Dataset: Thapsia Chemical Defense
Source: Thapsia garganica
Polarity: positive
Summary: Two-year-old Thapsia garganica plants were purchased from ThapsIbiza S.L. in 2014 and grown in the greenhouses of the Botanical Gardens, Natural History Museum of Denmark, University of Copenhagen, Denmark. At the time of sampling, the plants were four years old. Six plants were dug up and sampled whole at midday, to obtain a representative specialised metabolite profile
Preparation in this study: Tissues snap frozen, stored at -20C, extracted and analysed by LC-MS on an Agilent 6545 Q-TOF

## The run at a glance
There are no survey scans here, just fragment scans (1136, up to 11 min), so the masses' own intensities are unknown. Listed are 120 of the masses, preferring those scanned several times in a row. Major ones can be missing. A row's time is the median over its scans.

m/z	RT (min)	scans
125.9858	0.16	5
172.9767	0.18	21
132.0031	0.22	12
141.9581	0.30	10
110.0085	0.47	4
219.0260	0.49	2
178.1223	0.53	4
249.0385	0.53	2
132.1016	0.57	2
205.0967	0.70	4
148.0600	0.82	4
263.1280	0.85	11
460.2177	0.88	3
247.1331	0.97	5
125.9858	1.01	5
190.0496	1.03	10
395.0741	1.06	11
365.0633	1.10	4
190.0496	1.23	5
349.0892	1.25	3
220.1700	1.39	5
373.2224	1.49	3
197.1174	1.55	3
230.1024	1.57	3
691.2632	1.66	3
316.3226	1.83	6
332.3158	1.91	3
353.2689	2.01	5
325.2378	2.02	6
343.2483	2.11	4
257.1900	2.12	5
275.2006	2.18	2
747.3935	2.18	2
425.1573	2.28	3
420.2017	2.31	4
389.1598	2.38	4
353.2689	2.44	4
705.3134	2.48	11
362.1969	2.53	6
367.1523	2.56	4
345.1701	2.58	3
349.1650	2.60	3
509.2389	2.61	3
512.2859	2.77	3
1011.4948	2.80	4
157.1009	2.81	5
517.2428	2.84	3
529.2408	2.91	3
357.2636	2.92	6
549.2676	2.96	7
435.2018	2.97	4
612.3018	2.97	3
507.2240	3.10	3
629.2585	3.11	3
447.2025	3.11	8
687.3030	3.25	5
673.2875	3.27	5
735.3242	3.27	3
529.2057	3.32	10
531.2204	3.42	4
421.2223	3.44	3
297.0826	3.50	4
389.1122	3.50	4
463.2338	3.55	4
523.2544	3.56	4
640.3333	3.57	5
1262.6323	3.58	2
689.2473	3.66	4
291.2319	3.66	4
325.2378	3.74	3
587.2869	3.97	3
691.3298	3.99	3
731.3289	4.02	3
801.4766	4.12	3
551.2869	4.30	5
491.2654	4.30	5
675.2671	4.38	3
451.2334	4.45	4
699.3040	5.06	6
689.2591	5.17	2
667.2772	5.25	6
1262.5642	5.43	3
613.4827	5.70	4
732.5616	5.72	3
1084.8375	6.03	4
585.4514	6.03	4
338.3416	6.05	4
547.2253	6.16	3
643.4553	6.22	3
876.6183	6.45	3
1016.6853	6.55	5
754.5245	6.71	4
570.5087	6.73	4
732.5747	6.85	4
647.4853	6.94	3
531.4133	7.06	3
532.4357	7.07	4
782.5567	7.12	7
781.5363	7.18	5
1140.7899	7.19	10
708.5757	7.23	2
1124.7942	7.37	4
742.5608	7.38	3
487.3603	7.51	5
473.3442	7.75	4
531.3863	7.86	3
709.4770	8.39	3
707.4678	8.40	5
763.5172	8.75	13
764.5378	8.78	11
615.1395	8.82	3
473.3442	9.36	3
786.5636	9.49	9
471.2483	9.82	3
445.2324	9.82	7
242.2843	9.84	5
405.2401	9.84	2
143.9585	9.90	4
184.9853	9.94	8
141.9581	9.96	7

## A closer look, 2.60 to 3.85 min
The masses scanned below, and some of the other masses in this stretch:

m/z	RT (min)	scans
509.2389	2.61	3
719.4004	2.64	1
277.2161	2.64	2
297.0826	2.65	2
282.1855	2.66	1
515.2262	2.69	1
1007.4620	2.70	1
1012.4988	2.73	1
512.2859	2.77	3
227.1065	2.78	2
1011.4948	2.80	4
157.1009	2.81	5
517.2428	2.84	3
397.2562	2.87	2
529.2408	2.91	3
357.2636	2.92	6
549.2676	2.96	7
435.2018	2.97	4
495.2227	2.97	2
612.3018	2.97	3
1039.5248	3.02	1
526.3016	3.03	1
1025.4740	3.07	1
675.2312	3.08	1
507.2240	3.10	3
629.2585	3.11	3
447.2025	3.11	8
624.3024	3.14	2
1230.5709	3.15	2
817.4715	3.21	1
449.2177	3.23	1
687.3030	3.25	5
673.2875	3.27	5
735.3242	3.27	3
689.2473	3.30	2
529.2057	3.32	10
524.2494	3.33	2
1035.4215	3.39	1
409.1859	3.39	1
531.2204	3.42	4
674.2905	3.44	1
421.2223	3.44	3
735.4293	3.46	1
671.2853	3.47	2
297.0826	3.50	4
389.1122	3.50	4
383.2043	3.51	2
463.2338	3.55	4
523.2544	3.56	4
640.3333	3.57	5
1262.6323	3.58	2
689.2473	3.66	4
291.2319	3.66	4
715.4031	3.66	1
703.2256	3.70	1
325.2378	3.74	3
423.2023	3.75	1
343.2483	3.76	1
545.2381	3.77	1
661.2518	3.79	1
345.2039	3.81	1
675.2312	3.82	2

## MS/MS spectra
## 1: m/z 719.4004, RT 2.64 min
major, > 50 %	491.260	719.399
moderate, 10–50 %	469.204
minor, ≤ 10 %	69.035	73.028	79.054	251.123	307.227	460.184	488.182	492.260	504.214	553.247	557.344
Ion formula probably C39H59O12+.
Annotated peaks:
73.028 C3H5O2+
79.054 C6H7+
307.227 C19H31O3+
469.204 C23H33O10+
491.260 C27H39O8+
557.344 C33H49O7+
719.399 C39H59O12+ precursor

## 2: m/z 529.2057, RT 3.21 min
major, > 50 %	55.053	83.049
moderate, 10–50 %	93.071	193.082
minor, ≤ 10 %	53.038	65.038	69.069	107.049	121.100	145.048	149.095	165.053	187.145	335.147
[M+Na]+ of C26H34O10; best candidate, uncertain: Neohelmanthicin A, CC=C(C)C(=O)OC(c1cc(OC)c2c(c1)OCO2)C(C)OC(=O)C(C)(O)C(C)OC(=O)C(C)=CC.
Annotated peaks:
53.038 C4H5+
55.053 C4H7+
65.038 C5H5+
69.069 C5H9+
83.049 C5H7O+
93.071 C7H9+
107.049 C7H7O+
121.100 C9H13+
145.048 C4H10NaO4+
149.095 C10H13O+
165.053 C7H10NaO3+
193.082 C9H14NaO3+
Chance of each structure for C26H34O10 [M+Na]+:
0.56 Neohelmanthicin A, CC=C(C)C(=O)OC(c1cc(OC)c2c(c1)OCO2)C(C)OC(=O)C(C)(O)C(C)OC(=O)C(C)=CC
0.44 not listed

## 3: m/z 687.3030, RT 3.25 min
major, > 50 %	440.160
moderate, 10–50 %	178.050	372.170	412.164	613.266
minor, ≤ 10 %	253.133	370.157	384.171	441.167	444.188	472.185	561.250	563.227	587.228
Ion formula probably C37H43N4O9+. A better scan would help confirm this.
Annotated peaks:
178.050 C9H8NO3+
253.133 C16H17N2O+
372.170 C23H22N3O2+
412.164 C25H22N3O3+
440.160 C26H22N3O4+
472.185 C27H26N3O5+
563.227 C32H35O9+
613.266 C34H37N4O7+ loss of C3H6O2

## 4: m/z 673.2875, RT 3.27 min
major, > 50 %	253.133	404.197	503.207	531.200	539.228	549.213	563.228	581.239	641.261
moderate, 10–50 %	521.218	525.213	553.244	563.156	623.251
C36H41N4O9+; most likely C36H40N4O9 as [M+H]+. No structure assigned.
Annotated peaks:
253.133 C16H17N2O+
531.200 C31H31O8+
549.213 C31H33O9+
581.239 C33H33N4O6+ loss of C3H8O3
623.251 C35H35N4O7+
641.261 C35H37N4O8+ loss of CH4O

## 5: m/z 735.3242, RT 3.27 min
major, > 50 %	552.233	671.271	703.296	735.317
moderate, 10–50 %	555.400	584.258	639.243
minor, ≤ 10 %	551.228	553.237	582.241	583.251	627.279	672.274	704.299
Ranked ion formulas (unconfirmed): C39H51N4O6S2+, score 0.24. Neutral losses: CH4O to 703.296.

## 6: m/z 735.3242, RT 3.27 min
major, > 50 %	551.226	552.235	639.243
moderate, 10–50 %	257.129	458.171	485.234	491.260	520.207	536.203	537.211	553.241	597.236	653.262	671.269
Unassigned.

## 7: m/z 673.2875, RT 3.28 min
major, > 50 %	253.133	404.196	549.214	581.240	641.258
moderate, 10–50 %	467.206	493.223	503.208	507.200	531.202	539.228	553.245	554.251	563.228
C36H41N4O9+; most likely C36H40N4O9 as [M+H]+. No structure assigned.
Annotated peaks:
253.133 C16H17N2O+
404.196 C24H26N3O3+
493.223 C30H29N4O3+
531.202 C31H31O8+
581.240 C33H33N4O6+ loss of C3H8O3
641.258 C35H37N4O8+ loss of CH4O

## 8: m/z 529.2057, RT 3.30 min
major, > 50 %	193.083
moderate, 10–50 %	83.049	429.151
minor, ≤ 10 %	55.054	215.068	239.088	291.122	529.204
Likely Neohelmanthicin A, CC=C(C)C(=O)OC(c1cc(OC)c2c(c1)OCO2)C(C)OC(=O)C(C)(O)C(C)OC(=O)C(C)=CC (C26H34O10, [M+Na]+).
Annotated peaks:
55.054 C4H7+ (*C(C)=CC)
83.049 C5H7O+ (*C(=O)C(C)=CC)
193.083 C9H14NaO3+
291.122 C16H19O5+ (*C(C)C(OC(=O)C(C)=CC)c1cc(OC)c2c(c1)OCO2)
529.204 C26H34NaO10+ precursor
Chance of each structure for C26H34O10 [M+Na]+:
0.73 Neohelmanthicin A, CC=C(C)C(=O)OC(c1cc(OC)c2c(c1)OCO2)C(C)OC(=O)C(C)(O)C(C)OC(=O)C(C)=CC
0.03 CC=C(C)C(=O)OC(c1cc(OC)c2c(c1)OCO2)C(C)OC(=O)C(C)(OC(=O)C(C)=CC)C(C)O
0.24 not listed

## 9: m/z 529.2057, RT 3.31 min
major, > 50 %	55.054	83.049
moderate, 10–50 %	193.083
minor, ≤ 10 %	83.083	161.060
[M+Na]+ of C26H34O10; best candidate, uncertain: Neohelmanthicin A, CC=C(C)C(=O)OC(c1cc(OC)c2c(c1)OCO2)C(C)OC(=O)C(C)(O)C(C)OC(=O)C(C)=CC.
Annotated peaks:
55.054 C4H7+
83.049 C5H7O+
193.083 C9H14NaO3+
Chance of each structure for C26H34O10 [M+Na]+:
0.60 Neohelmanthicin A, CC=C(C)C(=O)OC(c1cc(OC)c2c(c1)OCO2)C(C)OC(=O)C(C)(O)C(C)OC(=O)C(C)=CC
0.40 not listed

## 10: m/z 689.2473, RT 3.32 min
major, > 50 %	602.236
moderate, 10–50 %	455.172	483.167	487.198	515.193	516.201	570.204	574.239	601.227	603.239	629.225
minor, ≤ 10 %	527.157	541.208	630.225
Ranked ion formulas (unconfirmed): C38H38N2NaO9+, score 0.29. Neutral losses: C2H4O2 to 629.225.

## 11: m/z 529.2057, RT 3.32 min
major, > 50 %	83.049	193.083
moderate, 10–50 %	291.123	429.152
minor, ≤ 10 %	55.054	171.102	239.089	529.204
Likely Neohelmanthicin A, CC=C(C)C(=O)OC(c1cc(OC)c2c(c1)OCO2)C(C)OC(=O)C(C)(O)C(C)OC(=O)C(C)=CC (C26H34O10, [M+Na]+). Likely class: Benzodioxoles.
Annotated peaks:
55.054 C4H7+ (*C(C)=CC)
83.049 C5H7O+ (*C(=O)C(C)=CC)
193.083 C9H14NaO3+
291.123 C16H19O5+ (*C(C)C(OC(=O)C(C)=CC)c1cc(OC)c2c(c1)OCO2)
529.204 C26H34NaO10+ precursor
Chance of each structure for C26H34O10 [M+Na]+:
0.73 Neohelmanthicin A, CC=C(C)C(=O)OC(c1cc(OC)c2c(c1)OCO2)C(C)OC(=O)C(C)(O)C(C)OC(=O)C(C)=CC
0.03 CC=C(C)C(=O)OC(c1cc(OC)c2c(c1)OCO2)C(C)OC(=O)C(C)(OC(=O)C(C)=CC)C(C)O
0.24 not listed

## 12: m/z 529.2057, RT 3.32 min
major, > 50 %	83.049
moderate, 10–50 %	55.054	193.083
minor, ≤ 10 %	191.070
[M+Na]+ of C26H34O10; best candidate, uncertain: Neohelmanthicin A, CC=C(C)C(=O)OC(c1cc(OC)c2c(c1)OCO2)C(C)OC(=O)C(C)(O)C(C)OC(=O)C(C)=CC.
Annotated peaks:
55.054 C4H7+
83.049 C5H7O+
193.083 C9H14NaO3+
Chance of each structure for C26H34O10 [M+Na]+:
0.60 Neohelmanthicin A, CC=C(C)C(=O)OC(c1cc(OC)c2c(c1)OCO2)C(C)OC(=O)C(C)(O)C(C)OC(=O)C(C)=CC
0.40 not listed

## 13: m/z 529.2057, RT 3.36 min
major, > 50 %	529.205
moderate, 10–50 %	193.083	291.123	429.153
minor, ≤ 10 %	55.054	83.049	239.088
Likely Neohelmanthicin A, CC=C(C)C(=O)OC(c1cc(OC)c2c(c1)OCO2)C(C)OC(=O)C(C)(O)C(C)OC(=O)C(C)=CC (C26H34O10, [M+Na]+).
Annotated peaks:
83.049 C5H7O+ (*C(=O)C(C)=CC)
193.083 C9H14NaO3+
239.088 C10H16NaO5+
291.123 C16H19O5+ (*C(C)C(OC(=O)C(C)=CC)c1cc(OC)c2c(c1)OCO2)
529.205 C26H34NaO10+ precursor
Chance of each structure for C26H34O10 [M+Na]+:
0.73 Neohelmanthicin A, CC=C(C)C(=O)OC(c1cc(OC)c2c(c1)OCO2)C(C)OC(=O)C(C)(O)C(C)OC(=O)C(C)=CC
0.03 CC=C(C)C(=O)OC(c1cc(OC)c2c(c1)OCO2)C(C)OC(=O)C(C)(OC(=O)C(C)=CC)C(C)O
0.24 not listed

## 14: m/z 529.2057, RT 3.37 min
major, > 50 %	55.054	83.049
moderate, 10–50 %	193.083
[M+Na]+ of C26H34O10; best candidate, uncertain: Neohelmanthicin A, CC=C(C)C(=O)OC(c1cc(OC)c2c(c1)OCO2)C(C)OC(=O)C(C)(O)C(C)OC(=O)C(C)=CC.
Annotated peaks:
55.054 C4H7+
83.049 C5H7O+
193.083 C9H14NaO3+
Chance of each structure for C26H34O10 [M+Na]+:
0.60 Neohelmanthicin A, CC=C(C)C(=O)OC(c1cc(OC)c2c(c1)OCO2)C(C)OC(=O)C(C)(O)C(C)OC(=O)C(C)=CC
0.40 not listed

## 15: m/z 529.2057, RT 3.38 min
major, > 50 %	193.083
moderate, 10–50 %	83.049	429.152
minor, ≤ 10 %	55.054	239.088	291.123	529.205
Likely Neohelmanthicin A, CC=C(C)C(=O)OC(c1cc(OC)c2c(c1)OCO2)C(C)OC(=O)C(C)(O)C(C)OC(=O)C(C)=CC (C26H34O10, [M+Na]+).
Annotated peaks:
55.054 C4H7+ (*C(C)=CC)
83.049 C5H7O+ (*C(=O)C(C)=CC)
193.083 C9H14NaO3+
291.123 C16H19O5+ (*C(C)C(OC(=O)C(C)=CC)c1cc(OC)c2c(c1)OCO2)
529.205 C26H34NaO10+ precursor
Chance of each structure for C26H34O10 [M+Na]+:
0.73 Neohelmanthicin A, CC=C(C)C(=O)OC(c1cc(OC)c2c(c1)OCO2)C(C)OC(=O)C(C)(O)C(C)OC(=O)C(C)=CC
0.03 CC=C(C)C(=O)OC(c1cc(OC)c2c(c1)OCO2)C(C)OC(=O)C(C)(OC(=O)C(C)=CC)C(C)O
0.24 not listed

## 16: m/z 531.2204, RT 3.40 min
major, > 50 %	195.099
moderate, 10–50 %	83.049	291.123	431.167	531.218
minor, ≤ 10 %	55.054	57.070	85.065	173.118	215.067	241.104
[M+Na]+ of C26H36O10; a weak lead is CC=C(C)C(=O)OC(c1cc(OC)c2c(c1)OCO2)C(C)OC(=O)C(C)(O)C(C)OC(=O)CC(C)C or something close to it. Likely class: Benzodioxoles.
Annotated peaks:
55.054 C4H7+
83.049 C5H7O+
173.118 C9H17O3+
195.099 C9H16NaO3+
291.123 C16H19O5+
531.218 C26H36NaO10+ precursor
Chance of each structure for C26H36O10 [M+Na]+:
0.37 CC=C(C)C(=O)OC(c1cc(OC)c2c(c1)OCO2)C(C)OC(=O)C(C)(O)C(C)OC(=O)CC(C)C
0.26 CC=C(C)C(=O)OC(c1cc(OC)c2c(c1)OCO2)C(C)OC(=O)C(C)(O)C(C)OC(=O)C(C)CC
0.07 COc1cc(C(OC(=O)C=C(C)C)C(C)OC(=O)C(C)(O)C(C)OC(=O)CC(C)C)cc2c1OCO2
0.30 not listed

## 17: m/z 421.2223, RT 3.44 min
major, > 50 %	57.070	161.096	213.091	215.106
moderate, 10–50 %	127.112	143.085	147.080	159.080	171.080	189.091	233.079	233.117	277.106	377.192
Ion formula probably C23H33O7+.
Annotated peaks:
57.070 C4H9+
127.112 C8H15O+
143.085 C11H11+
147.080 C10H11O+
159.080 C11H11O+
161.096 C11H13O+
171.080 C12H11O+
189.091 C12H13O2+
213.091 C14H13O2+
215.106 C14H15O2+
233.079 C13H13O4+
233.117 C14H17O3+
277.106 C15H17O5+
377.192 C21H29O6+ loss of C2H4O

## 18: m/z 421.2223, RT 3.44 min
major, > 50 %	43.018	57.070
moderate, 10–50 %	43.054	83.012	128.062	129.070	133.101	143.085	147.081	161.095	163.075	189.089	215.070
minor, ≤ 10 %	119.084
C23H33O7+; most likely C23H32O7 as [M+H]+. No structure assigned.
Annotated peaks:
43.018 C2H3O+
43.054 C3H7+
57.070 C4H9+
83.012 C4H3O2+
119.084 C9H11+
128.062 C10H8+•
129.070 C10H9+
133.101 C10H13+
143.085 C11H11+
147.081 C10H11O+
161.095 C11H13O+
163.075 C10H11O2+
215.070 C13H11O3+

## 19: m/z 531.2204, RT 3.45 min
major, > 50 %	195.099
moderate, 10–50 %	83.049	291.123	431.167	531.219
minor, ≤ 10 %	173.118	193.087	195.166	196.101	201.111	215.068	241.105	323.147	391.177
[M+Na]+ of C26H36O10; a weak lead is CC=C(C)C(=O)OC(c1cc(OC)c2c(c1)OCO2)C(C)OC(=O)C(C)(O)C(C)OC(=O)CC(C)C or something close to it.
Annotated peaks:
83.049 C5H7O+
173.118 C9H17O3+
195.099 C9H16NaO3+
215.068 C11H12NaO3+
291.123 C16H19O5+
531.219 C26H36NaO10+ precursor
Chance of each structure for C26H36O10 [M+Na]+:
0.37 CC=C(C)C(=O)OC(c1cc(OC)c2c(c1)OCO2)C(C)OC(=O)C(C)(O)C(C)OC(=O)CC(C)C
0.26 CC=C(C)C(=O)OC(c1cc(OC)c2c(c1)OCO2)C(C)OC(=O)C(C)(O)C(C)OC(=O)C(C)CC
0.07 COc1cc(C(OC(=O)C=C(C)C)C(C)OC(=O)C(C)(O)C(C)OC(=O)CC(C)C)cc2c1OCO2
0.30 not listed

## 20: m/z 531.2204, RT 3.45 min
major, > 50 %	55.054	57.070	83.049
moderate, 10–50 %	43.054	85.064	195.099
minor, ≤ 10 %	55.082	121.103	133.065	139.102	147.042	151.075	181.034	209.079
[M+Na]+ of C26H36O10; a weak lead is CC=C(C)C(=O)OC(c1cc(OC)c2c(c1)OCO2)C(C)OC(=O)C(C)(O)C(C)OC(=O)CC(C)C or something close to it.
Annotated peaks:
43.054 C3H7+
55.054 C4H7+
57.070 C4H9+
83.049 C5H7O+
85.064 C5H9O+
133.065 C9H9O+
151.075 C9H11O2+
181.034 C5H9O7+
195.099 C9H16NaO3+
Chance of each structure for C26H36O10 [M+Na]+:
0.34 CC=C(C)C(=O)OC(c1cc(OC)c2c(c1)OCO2)C(C)OC(=O)C(C)(O)C(C)OC(=O)CC(C)C
0.15 CC=C(C)C(=O)OC(c1cc(OC)c2c(c1)OCO2)C(C)OC(=O)C(C)(O)C(C)OC(=O)C(C)CC
0.05 COc1cc(C(OC(=O)C=C(C)C)C(C)OC(=O)C(C)(O)C(C)OC(=O)CC(C)C)cc2c1OCO2
0.46 not listed

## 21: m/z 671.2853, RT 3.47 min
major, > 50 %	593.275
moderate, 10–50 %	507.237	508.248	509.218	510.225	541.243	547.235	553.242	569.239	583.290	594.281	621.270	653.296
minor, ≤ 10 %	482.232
Ranked ion formulas (unconfirmed): C39H43O10+, score 0.26.

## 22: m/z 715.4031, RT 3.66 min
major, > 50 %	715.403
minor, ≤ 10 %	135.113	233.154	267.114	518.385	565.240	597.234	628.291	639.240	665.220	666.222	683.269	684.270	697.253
Ion formula C38H60NaO11+; adduct and structure open. A better scan would help confirm this.

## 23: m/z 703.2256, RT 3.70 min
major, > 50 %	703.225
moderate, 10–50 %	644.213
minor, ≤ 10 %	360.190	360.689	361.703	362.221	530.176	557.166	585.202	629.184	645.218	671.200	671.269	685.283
Neutral losses: CH4O to 671.200, C6H10O4 to 557.166.

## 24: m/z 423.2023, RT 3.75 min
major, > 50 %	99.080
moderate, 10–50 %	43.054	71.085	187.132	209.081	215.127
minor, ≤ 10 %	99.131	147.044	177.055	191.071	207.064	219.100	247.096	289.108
Ion formula probably C22H31O8+. A better scan would help confirm this.
Annotated peaks:
43.054 C3H7+
71.085 C5H11+
99.080 C6H11O+
187.132 C10H19O3+
191.071 C11H11O3+
209.081 C11H13O4+
215.127 C11H19O4+

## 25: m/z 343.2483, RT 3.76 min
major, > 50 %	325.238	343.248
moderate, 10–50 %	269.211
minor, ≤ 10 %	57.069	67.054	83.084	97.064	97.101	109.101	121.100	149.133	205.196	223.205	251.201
C19H35O5+; most likely C19H34O5 as [M+H]+. No structure assigned.
Annotated peaks:
57.069 C4H9+
83.084 C6H11+
97.101 C7H13+
109.101 C8H13+
149.133 C11H17+
205.196 C15H25+
223.205 C15H27O+
251.201 C16H27O2+ loss of C3H8O3
269.211 C16H29O3+ loss of C3H6O2
325.238 C19H33O4+ loss of H2O
343.248 C19H35O5+ precursor
Chance of each structure for C19H34O5 [M+H]+:
0.15 2-(hydroxymethyl)-1,4-dioxacycloicosane-5,20-dione, O=C1CCCCCCCCCCCCCCC(=O)OC(CO)CO1
0.05 3-hydroxy-1,5-dioxacyclohenicosane-6,21-dione, O=C1CCCCCCCCCCCCCCC(=O)OCC(O)CO1
0.80 not listed

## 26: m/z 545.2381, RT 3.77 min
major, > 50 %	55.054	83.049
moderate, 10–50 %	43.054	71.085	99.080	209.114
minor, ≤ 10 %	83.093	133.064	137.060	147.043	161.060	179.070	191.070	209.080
[M+Na]+ of C27H38O10; best candidate, uncertain: Neohelmanthicin C, CC=C(C)C(=O)OC(c1cc(OC)c2c(c1)OCO2)C(C)OC(=O)C(C)(O)C(C)OC(=O)CCCCC.
Annotated peaks:
43.054 C3H7+
55.054 C4H7+
71.085 C5H11+
83.049 C5H7O+
99.080 C6H11O+
137.060 C8H9O2+
191.070 C11H11O3+
209.080 C11H13O4+
209.114 C10H18NaO3+
Chance of each structure for C27H38O10 [M+Na]+:
0.58 Neohelmanthicin C, CC=C(C)C(=O)OC(c1cc(OC)c2c(c1)OCO2)C(C)OC(=O)C(C)(O)C(C)OC(=O)CCCCC
0.42 not listed

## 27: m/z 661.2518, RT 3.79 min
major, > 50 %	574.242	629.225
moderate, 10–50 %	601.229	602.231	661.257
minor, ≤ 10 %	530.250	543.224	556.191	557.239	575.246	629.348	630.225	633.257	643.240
Ranked ion formulas (unconfirmed): C33H41O14+, score 0.67. If right, neutral C33H40O14, [M+H]+. Assuming C33H41O14+: peaks explained: 643.240 C33H39O13+, 633.257 C32H41O13+, 629.225 C32H37O13+, 601.229 C31H37O12+, 557.239 C30H37O10+, 543.224 C29H35O10+. Neutral losses: CH4O to 629.225, C2H4O2 to 601.229.

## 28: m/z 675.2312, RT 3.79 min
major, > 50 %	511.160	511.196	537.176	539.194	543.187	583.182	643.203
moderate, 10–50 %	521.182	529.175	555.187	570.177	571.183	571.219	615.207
Neutral losses: CH4O to 643.203, C2H4O2 to 615.207, C5H8O4 to 543.187, C6H10O4 to 529.175.

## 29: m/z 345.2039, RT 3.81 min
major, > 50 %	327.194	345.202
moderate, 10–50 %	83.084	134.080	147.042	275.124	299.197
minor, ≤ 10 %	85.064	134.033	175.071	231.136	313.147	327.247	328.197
Ion formula probably C19H30NaO4+. A better scan would help confirm this.
Annotated peaks:
85.064 C5H9O+
147.042 C7H8NaO2+
275.124 C14H20NaO4+ loss of C5H10
299.197 C18H28NaO2+ loss of CH2O2
327.194 C19H28NaO3+ loss of H2O
345.202 C19H30NaO4+ precursor

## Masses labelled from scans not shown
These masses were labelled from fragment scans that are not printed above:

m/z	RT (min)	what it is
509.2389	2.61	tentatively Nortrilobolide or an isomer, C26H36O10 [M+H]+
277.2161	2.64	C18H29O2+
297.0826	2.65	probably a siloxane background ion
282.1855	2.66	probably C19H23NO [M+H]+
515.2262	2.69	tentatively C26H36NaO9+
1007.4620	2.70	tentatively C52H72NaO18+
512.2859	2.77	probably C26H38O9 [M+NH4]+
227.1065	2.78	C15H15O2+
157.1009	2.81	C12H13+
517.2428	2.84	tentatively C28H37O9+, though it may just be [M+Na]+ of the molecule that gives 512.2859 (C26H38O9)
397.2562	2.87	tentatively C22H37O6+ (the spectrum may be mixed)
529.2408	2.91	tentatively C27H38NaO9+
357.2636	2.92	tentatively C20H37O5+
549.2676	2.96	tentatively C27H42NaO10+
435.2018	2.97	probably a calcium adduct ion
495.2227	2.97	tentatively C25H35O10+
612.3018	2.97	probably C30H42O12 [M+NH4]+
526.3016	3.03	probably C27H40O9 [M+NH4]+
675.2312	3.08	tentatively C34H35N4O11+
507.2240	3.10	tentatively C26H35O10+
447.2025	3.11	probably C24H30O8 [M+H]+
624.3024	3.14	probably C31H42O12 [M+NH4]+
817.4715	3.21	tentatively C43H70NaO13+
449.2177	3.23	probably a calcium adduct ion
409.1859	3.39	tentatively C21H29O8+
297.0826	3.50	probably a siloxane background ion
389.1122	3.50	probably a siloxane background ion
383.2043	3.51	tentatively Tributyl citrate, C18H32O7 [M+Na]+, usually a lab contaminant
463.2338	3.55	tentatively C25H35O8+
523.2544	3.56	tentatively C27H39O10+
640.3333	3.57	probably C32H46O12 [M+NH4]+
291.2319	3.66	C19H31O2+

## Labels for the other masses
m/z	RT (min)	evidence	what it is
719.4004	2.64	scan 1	tentatively C39H59O12+
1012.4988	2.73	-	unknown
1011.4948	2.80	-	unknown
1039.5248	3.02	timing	probably [2M+Na]+ of the molecule that gives 526.3016 (C27H40O9)
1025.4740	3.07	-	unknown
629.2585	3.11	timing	probably [M+Na]+ of the molecule that gives 624.3024 (C31H42O12)
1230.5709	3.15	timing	probably [2M+NH4]+ of the molecule that gives 624.3024 (C31H42O12)
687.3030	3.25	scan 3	tentatively C37H43N4O9+
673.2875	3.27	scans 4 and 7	probably C36H40N4O9 [M+H]+
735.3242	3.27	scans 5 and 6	unknown
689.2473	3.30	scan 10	unknown
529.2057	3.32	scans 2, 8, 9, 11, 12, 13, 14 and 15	likely Neohelmanthicin A, C26H34O10 [M+Na]+
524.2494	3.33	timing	probably [M+NH4]+ of the molecule that gives 529.2057 (likely Neohelmanthicin A)
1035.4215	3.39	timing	probably [2M+Na]+ of the molecule that gives 529.2057 (likely Neohelmanthicin A)
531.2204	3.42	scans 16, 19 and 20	tentatively CC=C(C)C(=O)OC(c1cc(OC)c2c(c1)OCO2)C(C)OC(=O)C(C)(O)C(C)OC(=O)CC(C)C or an isomer, C26H36O10 [M+Na]+
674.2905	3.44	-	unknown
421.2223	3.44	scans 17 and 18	probably C23H32O7 [M+H]+
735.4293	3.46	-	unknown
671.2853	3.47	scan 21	unknown
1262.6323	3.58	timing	probably [2M+NH4]+ of the molecule that gives 640.3333 (C32H46O12)
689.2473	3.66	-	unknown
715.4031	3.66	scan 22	probably C38H60NaO11+
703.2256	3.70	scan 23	unknown
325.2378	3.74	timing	probably [M+H-H2O]+ of the molecule that gives 343.2483 (C19H34O5)
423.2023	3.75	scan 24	tentatively C22H31O8+
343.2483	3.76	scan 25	probably C19H34O5 [M+H]+
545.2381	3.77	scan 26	tentatively Neohelmanthicin C, C27H38O10 [M+Na]+
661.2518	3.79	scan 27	unknown
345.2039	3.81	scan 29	tentatively C19H30NaO4+
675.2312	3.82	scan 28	unknown

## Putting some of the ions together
- At 3.03 min, 2 masses probably come from one molecule, C27H40O9: 526.3016 [M+NH4]+ and 1039.5248 [2M+Na]+.
- At 3.14 min, 3 masses probably come from one molecule, C31H42O12: 624.3024 [M+NH4]+, 629.2585 [M+Na]+ and 1230.5709 [2M+NH4]+.
- At 3.32 min, 3 masses probably come from one molecule, likely Neohelmanthicin A (C26H34O10): 529.2057 [M+Na]+, 524.2494 [M+NH4]+ and 1035.4215 [2M+Na]+.
- At 3.57 min, 2 masses probably come from one molecule, C32H46O12: 640.3333 [M+NH4]+ and 1262.6323 [2M+NH4]+.
- At 3.76 min, 2 masses probably come from one molecule, C19H34O5: 343.2483 [M+H]+ and 325.2378 [M+H-H2O]+.